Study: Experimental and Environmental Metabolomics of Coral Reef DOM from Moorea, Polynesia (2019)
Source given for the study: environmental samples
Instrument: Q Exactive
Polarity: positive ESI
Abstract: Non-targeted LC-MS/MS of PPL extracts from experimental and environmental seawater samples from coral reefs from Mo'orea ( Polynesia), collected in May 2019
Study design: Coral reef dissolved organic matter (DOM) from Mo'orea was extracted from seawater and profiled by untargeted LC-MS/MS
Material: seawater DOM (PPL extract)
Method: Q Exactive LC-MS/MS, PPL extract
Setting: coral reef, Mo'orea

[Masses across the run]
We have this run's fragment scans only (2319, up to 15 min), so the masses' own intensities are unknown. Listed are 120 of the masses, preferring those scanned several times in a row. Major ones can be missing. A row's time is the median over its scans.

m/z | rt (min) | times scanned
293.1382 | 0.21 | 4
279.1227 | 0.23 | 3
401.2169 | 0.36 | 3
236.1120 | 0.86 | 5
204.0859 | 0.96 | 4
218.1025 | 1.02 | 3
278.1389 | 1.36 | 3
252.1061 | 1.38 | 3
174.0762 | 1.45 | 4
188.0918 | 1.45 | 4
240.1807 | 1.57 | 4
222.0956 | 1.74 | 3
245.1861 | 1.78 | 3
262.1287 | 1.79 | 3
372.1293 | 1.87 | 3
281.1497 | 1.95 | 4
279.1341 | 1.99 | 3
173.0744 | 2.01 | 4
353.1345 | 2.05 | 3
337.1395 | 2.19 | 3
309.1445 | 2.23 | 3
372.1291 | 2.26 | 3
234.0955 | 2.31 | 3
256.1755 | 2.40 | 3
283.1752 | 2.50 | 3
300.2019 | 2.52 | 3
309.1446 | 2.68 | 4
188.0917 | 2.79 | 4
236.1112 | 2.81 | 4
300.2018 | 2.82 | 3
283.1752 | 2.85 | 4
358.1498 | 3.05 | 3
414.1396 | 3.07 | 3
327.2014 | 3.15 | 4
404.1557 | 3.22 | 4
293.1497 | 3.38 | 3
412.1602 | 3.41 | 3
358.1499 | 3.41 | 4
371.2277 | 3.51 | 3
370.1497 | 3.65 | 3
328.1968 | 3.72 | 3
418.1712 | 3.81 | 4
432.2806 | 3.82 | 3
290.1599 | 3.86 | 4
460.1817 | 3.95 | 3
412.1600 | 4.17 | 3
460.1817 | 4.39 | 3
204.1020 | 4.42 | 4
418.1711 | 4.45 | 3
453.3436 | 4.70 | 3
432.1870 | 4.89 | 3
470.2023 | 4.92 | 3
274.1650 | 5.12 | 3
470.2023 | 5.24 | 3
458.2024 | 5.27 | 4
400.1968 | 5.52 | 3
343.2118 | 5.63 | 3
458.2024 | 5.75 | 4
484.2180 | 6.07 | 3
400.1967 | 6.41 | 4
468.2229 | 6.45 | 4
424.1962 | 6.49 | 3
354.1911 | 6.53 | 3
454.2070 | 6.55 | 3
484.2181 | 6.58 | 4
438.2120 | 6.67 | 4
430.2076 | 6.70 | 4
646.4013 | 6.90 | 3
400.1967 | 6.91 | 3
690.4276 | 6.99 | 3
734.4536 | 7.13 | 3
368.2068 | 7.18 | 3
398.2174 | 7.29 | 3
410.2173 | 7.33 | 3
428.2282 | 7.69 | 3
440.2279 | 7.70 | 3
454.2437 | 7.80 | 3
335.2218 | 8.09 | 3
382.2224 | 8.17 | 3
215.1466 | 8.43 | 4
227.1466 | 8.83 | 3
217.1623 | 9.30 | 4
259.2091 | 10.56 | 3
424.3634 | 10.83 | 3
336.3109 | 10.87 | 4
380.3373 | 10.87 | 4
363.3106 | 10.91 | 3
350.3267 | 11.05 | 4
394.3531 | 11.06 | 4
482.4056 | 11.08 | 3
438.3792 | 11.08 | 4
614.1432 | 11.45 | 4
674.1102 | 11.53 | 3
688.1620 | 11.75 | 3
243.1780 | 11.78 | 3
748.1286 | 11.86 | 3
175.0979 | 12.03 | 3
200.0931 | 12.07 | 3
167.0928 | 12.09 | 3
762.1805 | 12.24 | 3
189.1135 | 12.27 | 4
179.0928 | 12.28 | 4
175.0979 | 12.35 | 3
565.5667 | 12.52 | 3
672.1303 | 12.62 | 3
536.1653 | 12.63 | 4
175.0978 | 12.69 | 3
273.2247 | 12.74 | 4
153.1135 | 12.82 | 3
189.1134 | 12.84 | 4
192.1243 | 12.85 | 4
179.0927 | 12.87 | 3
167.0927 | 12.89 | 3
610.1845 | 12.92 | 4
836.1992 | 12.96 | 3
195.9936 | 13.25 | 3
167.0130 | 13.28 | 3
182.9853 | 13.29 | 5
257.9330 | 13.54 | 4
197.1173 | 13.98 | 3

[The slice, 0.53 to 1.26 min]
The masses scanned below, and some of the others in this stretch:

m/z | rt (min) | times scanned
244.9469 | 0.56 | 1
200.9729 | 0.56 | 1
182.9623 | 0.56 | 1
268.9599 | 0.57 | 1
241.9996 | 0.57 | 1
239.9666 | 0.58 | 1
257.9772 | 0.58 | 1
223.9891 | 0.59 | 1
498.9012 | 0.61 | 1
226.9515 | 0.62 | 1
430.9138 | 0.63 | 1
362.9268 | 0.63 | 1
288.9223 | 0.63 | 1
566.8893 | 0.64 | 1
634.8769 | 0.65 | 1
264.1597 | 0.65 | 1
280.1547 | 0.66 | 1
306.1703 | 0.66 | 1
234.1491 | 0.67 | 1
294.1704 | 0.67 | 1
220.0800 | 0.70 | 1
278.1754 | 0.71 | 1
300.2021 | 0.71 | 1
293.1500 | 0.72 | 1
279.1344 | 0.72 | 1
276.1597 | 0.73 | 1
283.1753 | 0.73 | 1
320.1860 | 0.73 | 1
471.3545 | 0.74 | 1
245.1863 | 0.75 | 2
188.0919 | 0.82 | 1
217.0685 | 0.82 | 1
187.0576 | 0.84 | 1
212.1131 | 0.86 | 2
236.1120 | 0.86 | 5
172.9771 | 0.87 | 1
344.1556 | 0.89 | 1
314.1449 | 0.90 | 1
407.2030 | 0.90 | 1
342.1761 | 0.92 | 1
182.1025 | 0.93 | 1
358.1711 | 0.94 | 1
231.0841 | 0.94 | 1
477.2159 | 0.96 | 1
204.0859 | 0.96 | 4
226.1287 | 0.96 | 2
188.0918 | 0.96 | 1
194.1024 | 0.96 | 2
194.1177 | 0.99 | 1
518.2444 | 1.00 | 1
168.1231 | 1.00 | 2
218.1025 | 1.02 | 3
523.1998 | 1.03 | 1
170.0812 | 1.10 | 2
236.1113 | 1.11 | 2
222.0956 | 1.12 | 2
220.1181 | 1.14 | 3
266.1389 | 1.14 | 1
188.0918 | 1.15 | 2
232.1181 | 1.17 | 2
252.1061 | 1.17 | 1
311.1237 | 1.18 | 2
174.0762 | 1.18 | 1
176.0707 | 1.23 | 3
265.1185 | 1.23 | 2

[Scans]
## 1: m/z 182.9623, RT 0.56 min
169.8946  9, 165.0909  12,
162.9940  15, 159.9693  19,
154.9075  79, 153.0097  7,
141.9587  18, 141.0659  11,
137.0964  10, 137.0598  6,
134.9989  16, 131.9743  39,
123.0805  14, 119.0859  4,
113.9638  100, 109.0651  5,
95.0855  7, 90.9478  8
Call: Reads as inorganic or metal-containing ion. A better scan would help confirm this. (p = 0.78)

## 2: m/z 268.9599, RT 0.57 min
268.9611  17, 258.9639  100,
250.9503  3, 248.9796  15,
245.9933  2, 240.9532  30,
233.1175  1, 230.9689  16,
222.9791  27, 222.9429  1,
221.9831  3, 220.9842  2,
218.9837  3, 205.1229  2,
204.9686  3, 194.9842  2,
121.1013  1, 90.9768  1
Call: Reads as inorganic or metal-containing ion. (p = 0.80)

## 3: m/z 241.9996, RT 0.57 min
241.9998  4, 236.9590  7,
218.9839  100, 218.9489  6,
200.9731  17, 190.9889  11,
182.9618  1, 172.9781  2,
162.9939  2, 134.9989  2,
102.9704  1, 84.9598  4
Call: Reads as inorganic or metal-containing ion. (p = 0.80)

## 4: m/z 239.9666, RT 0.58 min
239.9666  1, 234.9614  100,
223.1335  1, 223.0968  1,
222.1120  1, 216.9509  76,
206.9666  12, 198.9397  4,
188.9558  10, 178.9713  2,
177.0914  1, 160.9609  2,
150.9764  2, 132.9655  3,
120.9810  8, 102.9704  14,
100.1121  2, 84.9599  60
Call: Reads as inorganic or metal-containing ion. (p = 0.80)

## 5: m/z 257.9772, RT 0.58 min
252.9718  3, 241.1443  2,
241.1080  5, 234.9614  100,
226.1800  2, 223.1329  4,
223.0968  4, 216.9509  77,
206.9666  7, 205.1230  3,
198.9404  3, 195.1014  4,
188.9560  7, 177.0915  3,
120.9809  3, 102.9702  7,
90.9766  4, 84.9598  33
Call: Reads as inorganic or metal-containing ion. (p = 0.80)

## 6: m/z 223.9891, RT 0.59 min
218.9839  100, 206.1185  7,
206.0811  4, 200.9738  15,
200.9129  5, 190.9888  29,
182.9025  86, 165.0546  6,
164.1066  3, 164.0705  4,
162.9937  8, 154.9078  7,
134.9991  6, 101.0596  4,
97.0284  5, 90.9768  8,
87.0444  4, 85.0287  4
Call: Reads as inorganic or metal-containing ion. (p = 0.80)

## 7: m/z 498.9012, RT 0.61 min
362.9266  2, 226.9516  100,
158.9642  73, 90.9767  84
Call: Reads as salt cluster ion. (p = 0.96)

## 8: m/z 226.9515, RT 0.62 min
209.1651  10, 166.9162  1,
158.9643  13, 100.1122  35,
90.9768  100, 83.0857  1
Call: Reads as salt cluster ion. (p = 0.80)

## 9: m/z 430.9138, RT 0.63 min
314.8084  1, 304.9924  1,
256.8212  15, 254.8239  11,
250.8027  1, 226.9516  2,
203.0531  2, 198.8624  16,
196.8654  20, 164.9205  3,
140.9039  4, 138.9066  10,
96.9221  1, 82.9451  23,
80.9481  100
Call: Reads as salt cluster ion. (p = 0.80)

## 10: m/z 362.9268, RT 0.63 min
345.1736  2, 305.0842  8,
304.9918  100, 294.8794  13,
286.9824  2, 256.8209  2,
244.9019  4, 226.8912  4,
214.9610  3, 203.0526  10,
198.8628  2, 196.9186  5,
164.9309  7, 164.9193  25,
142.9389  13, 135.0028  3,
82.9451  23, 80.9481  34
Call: Reads as salt cluster ion. (p = 0.80)

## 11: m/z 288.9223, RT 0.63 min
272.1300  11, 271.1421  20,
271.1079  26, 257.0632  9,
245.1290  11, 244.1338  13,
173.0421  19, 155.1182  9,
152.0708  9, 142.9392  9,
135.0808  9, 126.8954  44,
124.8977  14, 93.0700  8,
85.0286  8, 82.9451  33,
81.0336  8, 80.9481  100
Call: Reads as inorganic or metal-containing ion. A better scan would help confirm this. (p = 0.78)

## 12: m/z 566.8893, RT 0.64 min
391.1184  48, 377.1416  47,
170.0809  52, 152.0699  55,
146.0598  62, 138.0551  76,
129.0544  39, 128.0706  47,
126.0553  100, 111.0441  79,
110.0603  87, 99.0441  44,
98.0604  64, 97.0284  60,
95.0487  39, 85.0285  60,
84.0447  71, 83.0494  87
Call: Reads as salt cluster ion. A better scan would help confirm this. (p = 0.78)

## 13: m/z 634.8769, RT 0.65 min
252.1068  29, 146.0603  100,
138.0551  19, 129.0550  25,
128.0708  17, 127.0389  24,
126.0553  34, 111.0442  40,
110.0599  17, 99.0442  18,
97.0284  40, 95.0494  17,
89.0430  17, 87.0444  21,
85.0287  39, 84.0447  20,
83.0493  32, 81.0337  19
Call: Reads as salt cluster ion. A better scan would help confirm this. (p = 0.78)

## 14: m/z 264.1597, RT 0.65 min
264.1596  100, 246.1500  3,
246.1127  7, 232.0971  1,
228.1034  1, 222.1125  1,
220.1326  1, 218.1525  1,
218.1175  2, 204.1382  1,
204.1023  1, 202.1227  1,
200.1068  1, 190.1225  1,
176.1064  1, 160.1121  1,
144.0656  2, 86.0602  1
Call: The ion is C15H22NO3+. (p = 0.95).
Assigned peaks: 86.0602 C4H8NO+; 144.0656 C6H10NO3+; 160.1121 C11H14N+; 176.1064 C11H14NO+ loss of C4H8O2; 190.1225 C12H16NO+ loss of C3H6O2; 200.1068 C13H14NO+; 202.1227 C13H16NO+ loss of C2H6O2; 204.1023 C12H14NO2+ loss of C3H8O; 204.1382 C13H18NO+ loss of C2H4O2; 218.1175 C13H16NO2+ loss of C2H6O; 220.1326 C13H18NO2+ loss of C2H4O; 222.1125 C12H16NO3+ loss of C3H6; 246.1500 C15H20NO2+ loss of H2O; 264.1596 C15H22NO3+ precursor

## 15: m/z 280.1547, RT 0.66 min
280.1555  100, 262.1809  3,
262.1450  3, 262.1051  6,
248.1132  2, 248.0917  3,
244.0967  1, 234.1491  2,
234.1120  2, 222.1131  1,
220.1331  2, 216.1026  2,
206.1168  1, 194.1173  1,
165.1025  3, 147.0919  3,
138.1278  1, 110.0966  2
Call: The ion is C15H22NO4+. A better scan would help confirm this. (p = 0.90).
Assigned peaks: 110.0966 C7H12N+; 138.1278 C9H16N+; 194.1173 C11H16NO2+ loss of C4H6O2; 206.1168 C12H16NO2+ loss of C3H6O2; 216.1026 C13H14NO2+; 220.1331 C13H18NO2+ loss of C2H4O2; 222.1131 C12H16NO3+ loss of C3H6O; 234.1120 C13H16NO3+ loss of C2H6O; 234.1491 C14H20NO2+ loss of CH2O2; 262.1450 C15H20NO3+ loss of H2O; 280.1555 C15H22NO4+ precursor

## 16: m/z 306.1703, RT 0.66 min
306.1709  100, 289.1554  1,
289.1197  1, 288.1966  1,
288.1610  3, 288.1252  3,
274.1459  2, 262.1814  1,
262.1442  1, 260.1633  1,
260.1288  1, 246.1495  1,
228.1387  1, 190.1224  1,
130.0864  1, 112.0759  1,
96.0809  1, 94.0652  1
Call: The ion is C17H24NO4+. (p = 0.99).
Assigned peaks: 94.0652 C6H8N+; 96.0809 C6H10N+; 112.0759 C6H10NO+; 130.0864 C6H12NO2+; 190.1224 C12H16NO+; 228.1387 C15H18NO+ loss of C2H6O3; 246.1495 C15H20NO2+ loss of C2H4O2; 260.1288 C15H18NO3+ loss of C2H6O; 262.1442 C15H20NO3+ loss of C2H4O; 262.1814 C16H24NO2+ loss of CO2; 306.1709 C17H24NO4+ precursor

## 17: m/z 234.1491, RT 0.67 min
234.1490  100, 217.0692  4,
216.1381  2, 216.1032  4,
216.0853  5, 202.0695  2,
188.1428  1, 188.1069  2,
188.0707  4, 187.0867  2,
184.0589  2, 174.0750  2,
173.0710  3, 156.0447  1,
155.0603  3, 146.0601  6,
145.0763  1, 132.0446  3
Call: The ion is C14H20NO2+.

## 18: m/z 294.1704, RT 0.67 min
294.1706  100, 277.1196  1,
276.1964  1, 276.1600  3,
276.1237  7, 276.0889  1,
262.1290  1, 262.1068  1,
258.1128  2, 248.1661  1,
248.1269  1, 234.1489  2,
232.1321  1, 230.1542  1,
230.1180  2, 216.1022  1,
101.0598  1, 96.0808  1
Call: The ion is C16H24NO4+. A better scan would help confirm this.

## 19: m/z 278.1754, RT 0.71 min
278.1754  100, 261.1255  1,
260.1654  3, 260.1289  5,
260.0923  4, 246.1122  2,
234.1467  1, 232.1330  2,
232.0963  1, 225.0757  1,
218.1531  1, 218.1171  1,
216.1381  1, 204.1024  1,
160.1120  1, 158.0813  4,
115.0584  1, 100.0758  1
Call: Tentative composition C16H24NO3+.

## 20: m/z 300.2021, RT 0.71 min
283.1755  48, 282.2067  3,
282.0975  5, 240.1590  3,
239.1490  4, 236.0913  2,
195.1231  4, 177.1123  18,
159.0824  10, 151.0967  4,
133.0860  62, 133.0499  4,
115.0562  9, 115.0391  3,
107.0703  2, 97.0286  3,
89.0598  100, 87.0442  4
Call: C12H26O7, seen as [M+NH4]+; assigned to Hexaethylene glycol, OCCOCCOCCOCCOCCOCCO. (p = 0.93).
Possible structures for C12H26O7 [M+NH4]+ (probability): Hexaethylene glycol, OCCOCCOCCOCCOCCOCCO 93%; other 7%
Assigned peaks: 89.0598 C4H9O2+ (*CCOCCO); 133.0499 C5H9O4+; 133.0860 C6H13O3+ (*CCOCCOCCO); 195.1231 C8H19O5+ (*OCCOCCOCCOCCO); 283.1755 C12H27O7+ loss of NH3

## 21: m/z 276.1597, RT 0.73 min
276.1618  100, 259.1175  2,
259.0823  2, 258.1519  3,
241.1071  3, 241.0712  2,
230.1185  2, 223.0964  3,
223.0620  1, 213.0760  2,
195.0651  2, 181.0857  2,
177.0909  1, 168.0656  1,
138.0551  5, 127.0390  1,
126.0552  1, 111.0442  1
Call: Precursor loses C2H6O to 230.1185. Low-mass fragments fit 168.0656 C8H10NO3+, 138.0551 C7H8NO2+, 127.0390 C6H7O3+, 126.0552 C6H8NO2+, 111.0442 C6H7O2+.

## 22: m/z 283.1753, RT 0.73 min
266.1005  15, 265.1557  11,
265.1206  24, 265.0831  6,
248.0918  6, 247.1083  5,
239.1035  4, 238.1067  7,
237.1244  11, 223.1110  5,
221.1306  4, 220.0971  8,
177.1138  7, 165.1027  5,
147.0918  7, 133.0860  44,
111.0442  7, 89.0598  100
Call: Appears at about the same time as scan 20, and the two masses fit one molecule, C12H26O7, as [M+NH4]+ there and [M+H]+ here. Going by this scan only: Low-mass fragments fit 147.0918 C9H11N2+, 133.0860 C6H13O3+, 89.0598 C4H9O2+. Ranked ion formulas (unconfirmed): C12H27O7+, score 0.12. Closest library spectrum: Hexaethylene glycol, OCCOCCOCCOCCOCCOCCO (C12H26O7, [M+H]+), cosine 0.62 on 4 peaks; too weak to name it.

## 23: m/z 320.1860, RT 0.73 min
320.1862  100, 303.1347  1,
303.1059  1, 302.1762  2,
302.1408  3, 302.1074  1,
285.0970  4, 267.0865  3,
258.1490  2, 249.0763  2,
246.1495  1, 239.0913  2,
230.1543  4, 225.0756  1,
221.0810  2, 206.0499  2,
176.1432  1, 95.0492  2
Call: Tentative composition C18H26NO4+. (p = 0.76).
Assigned peaks: 95.0492 C6H7O+; 176.1432 C12H18N+; 221.0810 C12H13O4+ loss of C6H13N; 230.1543 C15H20NO+ loss of C3H6O3; 246.1495 C15H20NO2+ loss of C3H6O2; 258.1490 C16H20NO2+ loss of C2H6O2; 302.1762 C18H24NO3+ loss of H2O; 320.1862 C18H26NO4+ precursor

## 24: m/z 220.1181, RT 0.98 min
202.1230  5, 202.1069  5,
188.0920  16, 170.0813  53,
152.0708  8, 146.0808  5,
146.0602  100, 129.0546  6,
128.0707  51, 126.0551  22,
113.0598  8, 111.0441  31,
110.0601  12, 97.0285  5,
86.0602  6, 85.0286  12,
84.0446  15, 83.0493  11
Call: C9H18NO5+; most likely C9H17NO5 as [M+H]+. No structure assigned. (p = 0.96).
Assigned peaks: 83.0493 C5H7O+; 84.0446 C4H6NO+; 85.0286 C4H5O2+; 86.0602 C4H8NO+; 97.0285 C5H5O2+; 110.0601 C6H8NO+; 111.0441 C6H7O2+; 113.0598 C6H9O2+; 126.0551 C6H8NO2+; 128.0707 C6H10NO2+ loss of C3H8O3; 129.0546 C6H9O3+ loss of C3H9NO2; 146.0808 C6H12NO3+ loss of C3H6O2; 152.0708 C8H10NO2+; 170.0813 C8H12NO3+; 188.0920 C8H14NO4+ loss of CH4O; 202.1069 C9H16NO4+ loss of H2O

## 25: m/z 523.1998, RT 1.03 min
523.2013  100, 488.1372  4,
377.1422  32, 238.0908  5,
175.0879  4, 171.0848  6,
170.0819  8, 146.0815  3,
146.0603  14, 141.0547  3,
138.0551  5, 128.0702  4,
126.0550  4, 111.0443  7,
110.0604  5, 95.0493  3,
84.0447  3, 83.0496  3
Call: The ion is C20H36NaO14+. Another ion of the same compound would help confirm this.

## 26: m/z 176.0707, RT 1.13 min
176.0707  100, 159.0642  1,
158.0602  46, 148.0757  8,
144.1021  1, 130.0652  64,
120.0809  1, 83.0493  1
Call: C10H10NO2+; most likely C10H9NO2 as [M+H]+. No structure assigned. (p = 0.95).
Assigned peaks: 130.0652 C9H8N+ loss of CH2O2; 148.0757 C9H10NO+ loss of CO; 158.0602 C10H8NO+ loss of H2O; 176.0707 C10H10NO2+ precursor

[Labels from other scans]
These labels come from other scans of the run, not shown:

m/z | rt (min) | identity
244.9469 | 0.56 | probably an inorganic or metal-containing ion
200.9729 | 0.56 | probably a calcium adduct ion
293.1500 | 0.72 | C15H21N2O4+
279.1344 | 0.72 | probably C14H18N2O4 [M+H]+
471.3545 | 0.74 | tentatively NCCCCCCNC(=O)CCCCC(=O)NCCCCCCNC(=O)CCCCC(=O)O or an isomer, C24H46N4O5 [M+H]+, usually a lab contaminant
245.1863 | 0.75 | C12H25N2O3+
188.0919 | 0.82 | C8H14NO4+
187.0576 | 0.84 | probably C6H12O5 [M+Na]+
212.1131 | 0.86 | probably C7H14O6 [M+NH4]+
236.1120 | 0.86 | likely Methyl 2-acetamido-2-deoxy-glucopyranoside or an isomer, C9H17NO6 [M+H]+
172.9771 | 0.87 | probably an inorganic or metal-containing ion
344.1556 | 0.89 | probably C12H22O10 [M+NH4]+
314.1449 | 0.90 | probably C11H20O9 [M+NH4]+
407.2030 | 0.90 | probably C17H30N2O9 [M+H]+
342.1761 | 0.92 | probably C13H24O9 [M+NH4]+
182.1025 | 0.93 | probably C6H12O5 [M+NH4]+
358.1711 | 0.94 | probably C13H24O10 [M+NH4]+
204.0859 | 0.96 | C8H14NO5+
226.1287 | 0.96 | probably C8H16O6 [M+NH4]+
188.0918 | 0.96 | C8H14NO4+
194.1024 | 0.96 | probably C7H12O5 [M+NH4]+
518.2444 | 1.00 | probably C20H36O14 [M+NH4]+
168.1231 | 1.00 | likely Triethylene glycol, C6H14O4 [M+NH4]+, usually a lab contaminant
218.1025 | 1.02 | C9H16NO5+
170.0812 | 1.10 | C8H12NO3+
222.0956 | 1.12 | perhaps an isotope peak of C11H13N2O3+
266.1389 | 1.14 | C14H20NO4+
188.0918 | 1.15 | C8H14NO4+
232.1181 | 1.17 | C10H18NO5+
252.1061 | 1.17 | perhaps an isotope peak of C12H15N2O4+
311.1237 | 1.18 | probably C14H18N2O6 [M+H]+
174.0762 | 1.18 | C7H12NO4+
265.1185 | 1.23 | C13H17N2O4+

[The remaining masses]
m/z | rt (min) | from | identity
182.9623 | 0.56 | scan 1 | probably an inorganic or metal-containing ion
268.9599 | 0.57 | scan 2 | probably an inorganic or metal-containing ion
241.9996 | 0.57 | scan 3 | probably an inorganic or metal-containing ion
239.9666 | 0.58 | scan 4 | probably an inorganic or metal-containing ion
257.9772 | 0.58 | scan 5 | probably an inorganic or metal-containing ion
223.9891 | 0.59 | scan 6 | probably an inorganic or metal-containing ion
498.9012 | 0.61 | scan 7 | probably a salt cluster ion
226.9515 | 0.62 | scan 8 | probably a salt cluster ion
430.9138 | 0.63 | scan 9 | probably a salt cluster ion
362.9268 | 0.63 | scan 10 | probably a salt cluster ion
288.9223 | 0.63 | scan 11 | probably an inorganic or metal-containing ion
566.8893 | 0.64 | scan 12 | probably a salt cluster ion
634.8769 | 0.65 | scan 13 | probably a salt cluster ion
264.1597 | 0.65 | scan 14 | C15H22NO3+
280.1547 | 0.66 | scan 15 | probably C15H22NO4+
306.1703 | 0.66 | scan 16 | C17H24NO4+
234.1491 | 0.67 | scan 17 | probably C14H20NO2+
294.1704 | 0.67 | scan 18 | probably C16H24NO4+
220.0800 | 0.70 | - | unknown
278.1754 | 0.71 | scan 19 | tentatively C16H24NO3+
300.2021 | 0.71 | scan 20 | Hexaethylene glycol, C12H26O7 [M+NH4]+, usually a lab contaminant
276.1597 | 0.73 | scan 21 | unknown
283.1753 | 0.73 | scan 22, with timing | probably [M+H]+ of the molecule that gives 300.2021 (Hexaethylene glycol), usually a lab contaminant
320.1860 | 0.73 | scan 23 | tentatively C18H26NO4+
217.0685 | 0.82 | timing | probably [M+Na]+ of the molecule that gives 212.1131 (C7H14O6)
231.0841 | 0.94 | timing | probably [M+Na]+ of the molecule that gives 226.1287 (C8H16O6)
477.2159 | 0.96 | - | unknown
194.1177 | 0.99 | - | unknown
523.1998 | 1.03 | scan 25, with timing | probably [M+Na]+ of the molecule that gives 518.2444 (C20H36O14)
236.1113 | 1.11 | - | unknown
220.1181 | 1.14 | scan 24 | probably C9H17NO5 [M+H]+
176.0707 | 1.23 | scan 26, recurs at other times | probably C10H9NO2 [M+H]+ (perhaps background, or a peak's tail)

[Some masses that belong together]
- At 0.71 min, 2 masses probably come from one molecule, Hexaethylene glycol (C12H26O7), usually a lab contaminant: 300.2021 [M+NH4]+ and 283.1753 [M+H]+.
- At 0.86 min, 2 masses probably come from one molecule, C7H14O6: 212.1131 [M+NH4]+ and 217.0685 [M+Na]+.
- At 0.96 min, 2 masses probably come from one molecule, C8H16O6: 226.1287 [M+NH4]+ and 231.0841 [M+Na]+.
- At 1.00 min, 2 masses probably come from one molecule, C20H36O14: 518.2444 [M+NH4]+ and 523.1998 [M+Na]+.